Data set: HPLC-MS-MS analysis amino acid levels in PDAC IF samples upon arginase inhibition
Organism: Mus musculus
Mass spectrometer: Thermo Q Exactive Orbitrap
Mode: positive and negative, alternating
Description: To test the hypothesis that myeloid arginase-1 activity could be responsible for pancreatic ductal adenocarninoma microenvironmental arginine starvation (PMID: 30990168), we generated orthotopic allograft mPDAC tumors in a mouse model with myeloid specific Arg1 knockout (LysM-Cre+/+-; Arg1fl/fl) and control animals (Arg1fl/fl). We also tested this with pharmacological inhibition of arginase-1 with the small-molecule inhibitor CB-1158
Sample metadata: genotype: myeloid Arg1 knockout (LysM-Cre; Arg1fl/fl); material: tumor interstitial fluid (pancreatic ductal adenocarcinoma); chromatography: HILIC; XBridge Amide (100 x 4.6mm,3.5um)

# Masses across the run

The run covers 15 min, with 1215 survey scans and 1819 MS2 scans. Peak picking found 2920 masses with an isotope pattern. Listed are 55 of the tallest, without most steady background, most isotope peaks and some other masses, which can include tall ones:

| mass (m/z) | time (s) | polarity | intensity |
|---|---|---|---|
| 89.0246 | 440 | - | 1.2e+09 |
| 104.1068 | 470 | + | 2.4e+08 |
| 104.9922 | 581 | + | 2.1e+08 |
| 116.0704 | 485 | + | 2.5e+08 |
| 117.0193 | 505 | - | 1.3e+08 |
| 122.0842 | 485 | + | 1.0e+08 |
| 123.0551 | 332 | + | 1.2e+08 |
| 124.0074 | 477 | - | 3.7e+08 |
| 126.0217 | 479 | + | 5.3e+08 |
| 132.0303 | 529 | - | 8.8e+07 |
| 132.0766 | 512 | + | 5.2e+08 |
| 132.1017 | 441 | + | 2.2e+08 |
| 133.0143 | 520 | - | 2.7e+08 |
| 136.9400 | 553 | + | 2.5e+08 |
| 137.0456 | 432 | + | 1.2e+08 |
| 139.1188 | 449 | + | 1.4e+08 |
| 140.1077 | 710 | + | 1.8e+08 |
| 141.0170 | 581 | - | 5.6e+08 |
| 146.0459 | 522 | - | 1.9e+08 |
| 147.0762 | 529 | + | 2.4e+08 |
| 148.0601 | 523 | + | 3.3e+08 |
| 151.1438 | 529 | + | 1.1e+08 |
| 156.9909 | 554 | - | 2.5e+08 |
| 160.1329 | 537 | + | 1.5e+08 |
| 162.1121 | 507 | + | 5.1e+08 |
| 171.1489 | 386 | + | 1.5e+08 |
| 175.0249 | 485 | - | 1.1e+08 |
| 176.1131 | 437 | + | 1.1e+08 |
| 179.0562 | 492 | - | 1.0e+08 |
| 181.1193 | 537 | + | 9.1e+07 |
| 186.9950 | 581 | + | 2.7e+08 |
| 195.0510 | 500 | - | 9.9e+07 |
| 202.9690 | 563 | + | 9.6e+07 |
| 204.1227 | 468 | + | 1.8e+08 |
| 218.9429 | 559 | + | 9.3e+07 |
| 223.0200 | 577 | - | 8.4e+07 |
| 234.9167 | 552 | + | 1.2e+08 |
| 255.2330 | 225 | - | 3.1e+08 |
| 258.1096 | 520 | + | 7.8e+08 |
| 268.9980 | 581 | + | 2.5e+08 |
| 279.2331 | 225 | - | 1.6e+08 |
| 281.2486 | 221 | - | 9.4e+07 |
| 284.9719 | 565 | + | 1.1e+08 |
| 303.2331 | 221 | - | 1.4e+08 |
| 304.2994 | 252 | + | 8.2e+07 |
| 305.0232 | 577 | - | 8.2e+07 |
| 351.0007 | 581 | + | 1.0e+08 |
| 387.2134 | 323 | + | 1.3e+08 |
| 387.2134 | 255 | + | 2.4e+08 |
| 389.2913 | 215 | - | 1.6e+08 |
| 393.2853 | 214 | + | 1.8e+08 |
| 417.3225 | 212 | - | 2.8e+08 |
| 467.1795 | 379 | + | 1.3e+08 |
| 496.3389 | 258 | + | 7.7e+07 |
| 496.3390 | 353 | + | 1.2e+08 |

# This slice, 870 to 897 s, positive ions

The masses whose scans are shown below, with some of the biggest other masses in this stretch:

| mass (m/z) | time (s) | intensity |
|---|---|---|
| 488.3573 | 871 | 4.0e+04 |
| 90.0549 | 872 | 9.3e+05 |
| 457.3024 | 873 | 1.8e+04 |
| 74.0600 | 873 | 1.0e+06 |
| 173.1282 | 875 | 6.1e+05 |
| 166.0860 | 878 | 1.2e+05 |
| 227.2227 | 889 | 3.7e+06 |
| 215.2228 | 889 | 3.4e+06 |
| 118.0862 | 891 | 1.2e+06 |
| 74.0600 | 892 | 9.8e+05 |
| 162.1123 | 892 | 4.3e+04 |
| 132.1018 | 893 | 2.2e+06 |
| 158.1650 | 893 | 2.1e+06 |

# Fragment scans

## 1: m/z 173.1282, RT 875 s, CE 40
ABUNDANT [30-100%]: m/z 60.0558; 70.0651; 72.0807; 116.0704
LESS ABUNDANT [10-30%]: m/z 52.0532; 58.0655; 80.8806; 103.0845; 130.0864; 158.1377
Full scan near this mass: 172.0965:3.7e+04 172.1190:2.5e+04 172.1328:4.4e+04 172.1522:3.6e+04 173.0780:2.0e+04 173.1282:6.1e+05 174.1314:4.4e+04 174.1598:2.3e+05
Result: C8H17N2O2+; most likely C8H16N2O2 as [M+H]+. No structure assigned. Estimated probability 0.76. Likely class: Carboxylic acids and derivatives.
Peak assignments: 130.0864 = C6H12NO2+ | 116.0704 = C5H10NO2+ | 72.0807 = C4H10N+ | 70.0651 = C4H8N+ | 58.0655 = C3H8N+
Candidates for C8H16N2O2 [M+H]+, with the chance of each: 0.18 2-amino-5-(prop-1-en-2-ylamino)pentanoic acid, C=C(C)NCCCC(N)C(=O)O | 0.05 2-amino-5-(cyclopropylamino)pentanoic acid, NC(CCCNC1CC1)C(=O)O | 0.77 none of these

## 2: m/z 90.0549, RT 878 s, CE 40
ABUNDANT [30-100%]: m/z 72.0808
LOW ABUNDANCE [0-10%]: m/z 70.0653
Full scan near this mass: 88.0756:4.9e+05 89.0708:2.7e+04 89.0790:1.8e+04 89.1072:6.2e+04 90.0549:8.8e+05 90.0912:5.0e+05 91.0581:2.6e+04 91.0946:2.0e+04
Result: Composition C3H8NO2+; not identified further. Some main peaks are unassigned, so the spectrum may be mixed.

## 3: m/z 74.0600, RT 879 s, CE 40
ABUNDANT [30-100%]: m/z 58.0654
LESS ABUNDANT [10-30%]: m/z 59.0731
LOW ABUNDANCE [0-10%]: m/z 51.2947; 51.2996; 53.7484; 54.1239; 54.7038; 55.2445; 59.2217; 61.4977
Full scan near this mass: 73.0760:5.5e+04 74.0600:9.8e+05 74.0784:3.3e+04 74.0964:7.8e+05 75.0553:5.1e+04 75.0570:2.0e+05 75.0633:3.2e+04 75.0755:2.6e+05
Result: Composition C3H8NO+; not identified further.

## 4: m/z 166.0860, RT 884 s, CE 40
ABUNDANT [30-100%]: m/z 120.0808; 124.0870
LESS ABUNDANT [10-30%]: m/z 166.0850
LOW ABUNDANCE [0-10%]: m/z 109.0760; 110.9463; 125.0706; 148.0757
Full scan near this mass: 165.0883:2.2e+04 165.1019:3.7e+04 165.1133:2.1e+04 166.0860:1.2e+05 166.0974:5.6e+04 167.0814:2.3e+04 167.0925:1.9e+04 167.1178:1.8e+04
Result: [M+H]+ of C9H11NO2; best candidate, uncertain: Phenylalanine, NC(Cc1ccccc1)C(=O)O. Estimated probability 0.65. Likely class: Carboxylic acids and derivatives.
Peak assignments: 166.0850 = C9H12NO2+ precursor | 148.0757 = C9H10NO+ | 120.0808 = C8H10N+
Candidates for C9H11NO2 [M+H]+, with the chance of each: 0.65 Phenylalanine, NC(Cc1ccccc1)C(=O)O | 0.35 none of these

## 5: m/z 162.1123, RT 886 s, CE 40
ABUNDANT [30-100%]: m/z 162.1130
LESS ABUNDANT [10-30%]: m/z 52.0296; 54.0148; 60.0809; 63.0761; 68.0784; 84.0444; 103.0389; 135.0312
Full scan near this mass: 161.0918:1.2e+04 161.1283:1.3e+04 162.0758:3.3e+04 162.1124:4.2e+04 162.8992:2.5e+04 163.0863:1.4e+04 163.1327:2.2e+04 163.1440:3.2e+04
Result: Composition C7H16NO3+; not identified further. The spectrum may be mixed.

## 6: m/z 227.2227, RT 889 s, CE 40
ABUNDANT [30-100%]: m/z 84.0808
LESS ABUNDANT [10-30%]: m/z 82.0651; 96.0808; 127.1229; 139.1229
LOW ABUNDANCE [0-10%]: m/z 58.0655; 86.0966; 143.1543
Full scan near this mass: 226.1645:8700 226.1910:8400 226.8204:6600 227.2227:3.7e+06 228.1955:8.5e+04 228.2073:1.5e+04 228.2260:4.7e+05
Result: C12H27N4+; most likely C12H26N4 as [M+H]+. No structure assigned. Estimated probability 0.99.
Peak assignments: 143.1543 = C8H19N2+ | 139.1229 = C8H15N2+ | 127.1229 = C7H15N2+ | 96.0808 = C6H10N+ | 86.0966 = C5H12N+ | 84.0808 = C5H10N+ | 82.0651 = C5H8N+ | 58.0655 = C3H8N+
Candidates for C12H26N4 [M+H]+, with the chance of each: 0.28 1,5,9,13-tetrazacyclohexadec-13-ene, C1=NCCCNCCCNCCCNCC1 | 0.06 2-[4-(1,3-diazinan-2-yl)butyl]-1,3-diazinane, C1CNC(CCCCC2NCCCN2)NC1 | 0.05 1,4,8,11-tetrazabicyclo[6.6.2]hexadecane, C1CNCCN2CCCNCCN(C1)CC2 | 0.03 1-[4-(1,3-diazinan-2-yl)butyl]-1,3-diazinane, C1CNC(CCCCN2CCCNC2)NC1 | 0.58 none of these

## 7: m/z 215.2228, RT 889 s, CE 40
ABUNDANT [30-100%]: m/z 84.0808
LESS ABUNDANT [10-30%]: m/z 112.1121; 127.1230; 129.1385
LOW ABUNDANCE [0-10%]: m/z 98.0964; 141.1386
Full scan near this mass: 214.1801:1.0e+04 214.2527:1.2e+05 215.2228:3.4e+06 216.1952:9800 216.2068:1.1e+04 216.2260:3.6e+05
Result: C11H27N4+; most likely C11H26N4 as [M+H]+. No structure assigned. Estimated probability 0.98. Likely class: Organonitrogen compounds.
Peak assignments: 141.1386 = C8H17N2+ | 129.1385 = C7H17N2+ | 127.1230 = C7H15N2+ | 112.1121 = C7H14N+ | 98.0964 = C6H12N+ | 84.0808 = C5H10N+
Candidates for C11H26N4 [M+H]+, with the chance of each: 0.23 C=NCCCNCCCCNCCCN | 0.06 1,4,8,12-tetrazacyclopentadecane, C1CNCCCNCCNCCCNC1 | 0.04 1,4,7,11-tetrazacyclopentadecane, C1CCNCCNCCNCCCNC1 | 0.67 none of these

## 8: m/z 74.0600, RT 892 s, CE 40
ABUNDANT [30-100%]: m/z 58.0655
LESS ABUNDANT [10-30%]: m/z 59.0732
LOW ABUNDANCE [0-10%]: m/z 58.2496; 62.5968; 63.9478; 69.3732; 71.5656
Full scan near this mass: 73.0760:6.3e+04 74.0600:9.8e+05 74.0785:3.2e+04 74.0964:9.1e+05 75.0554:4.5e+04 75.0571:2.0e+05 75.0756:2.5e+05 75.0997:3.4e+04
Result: Composition C3H8NO+; not identified further.

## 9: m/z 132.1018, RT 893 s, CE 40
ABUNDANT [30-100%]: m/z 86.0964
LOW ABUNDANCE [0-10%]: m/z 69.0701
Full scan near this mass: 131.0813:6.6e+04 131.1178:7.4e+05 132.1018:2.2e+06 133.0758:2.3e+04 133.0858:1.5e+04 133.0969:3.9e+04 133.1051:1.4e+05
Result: C6H14NO2+; most likely C6H13NO2 as [M+H]+. No structure assigned. Estimated probability 0.99. Likely class: Carboxylic acids and derivatives.
Peak assignments: 86.0964 = C5H12N+ | 69.0701 = C5H9+
Candidates for C6H13NO2 [M+H]+, with the chance of each: 0.45 Isoleucine, CCC(C)C(N)C(=O)O | 0.12 Leucine, CC(C)CC(N)C(=O)O | 0.04 Norleucine, CCCCC(N)C(=O)O | 0.39 none of these

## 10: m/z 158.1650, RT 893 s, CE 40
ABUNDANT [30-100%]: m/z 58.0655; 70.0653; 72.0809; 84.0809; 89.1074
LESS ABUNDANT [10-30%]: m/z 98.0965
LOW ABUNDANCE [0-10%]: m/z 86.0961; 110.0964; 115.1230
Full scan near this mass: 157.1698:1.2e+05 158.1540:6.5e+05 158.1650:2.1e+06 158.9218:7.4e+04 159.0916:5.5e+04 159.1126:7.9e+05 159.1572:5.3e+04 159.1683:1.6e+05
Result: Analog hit: 2-(Piperazin-1-yl)ethanamine | NCCN1CCNCC1 | [M+H]+ | delta +28.0313 | +C2H4. 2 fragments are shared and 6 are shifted. That gives C8H19N3 ([M+H]+). The scaffold is a hypothesis.
Peak assignments: 115.1230 = C6H15N2+ | 98.0965 = C6H12N+ | 86.0961 = C5H12N+ | 84.0809 = C5H10N+ | 72.0809 = C4H10N+ | 70.0653 = C4H8N+ | 58.0655 = C3H8N+

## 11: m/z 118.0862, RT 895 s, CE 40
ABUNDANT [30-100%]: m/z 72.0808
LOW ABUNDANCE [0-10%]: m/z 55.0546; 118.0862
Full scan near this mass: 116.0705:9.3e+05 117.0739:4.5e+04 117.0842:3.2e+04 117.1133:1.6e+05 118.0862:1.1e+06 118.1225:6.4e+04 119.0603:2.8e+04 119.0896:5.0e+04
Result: Composition C5H12NO2+; not identified further. Estimated probability 1.00. Likely class: Carboxylic acids and derivatives.
Peak assignments: 118.0862 = C5H12NO2+ precursor | 72.0808 = C4H10N+ | 55.0546 = C4H7+

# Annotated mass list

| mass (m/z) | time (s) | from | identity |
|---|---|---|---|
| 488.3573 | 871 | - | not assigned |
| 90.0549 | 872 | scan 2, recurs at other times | probably C3H8NO2+ (the spectrum may be mixed) (perhaps background, or a peak's tail) |
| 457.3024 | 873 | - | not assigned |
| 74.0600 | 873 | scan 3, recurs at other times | probably C3H8NO+ (perhaps background, or a peak's tail) |
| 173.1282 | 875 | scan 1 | probably C8H16N2O2 [M+H]+ |
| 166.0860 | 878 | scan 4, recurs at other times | tentatively Phenylalanine, C9H11NO2 [M+H]+ (perhaps background, or a peak's tail) |
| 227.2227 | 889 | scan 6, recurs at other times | probably C12H26N4 [M+H]+ (perhaps background, or a peak's tail) |
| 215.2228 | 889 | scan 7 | probably C11H26N4 [M+H]+ |
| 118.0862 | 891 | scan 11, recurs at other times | C5H12NO2+ (perhaps background, or a peak's tail) |
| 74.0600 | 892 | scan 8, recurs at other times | probably C3H8NO+ (perhaps background, or a peak's tail) |
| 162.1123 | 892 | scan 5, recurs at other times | probably C7H16NO3+ (the spectrum may be mixed) (perhaps background, or a peak's tail) |
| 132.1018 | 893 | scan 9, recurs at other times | probably C6H13NO2 [M+H]+ (perhaps background, or a peak's tail) |
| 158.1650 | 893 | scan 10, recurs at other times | probably C8H19N3 [M+H]+ (perhaps background, or a peak's tail) |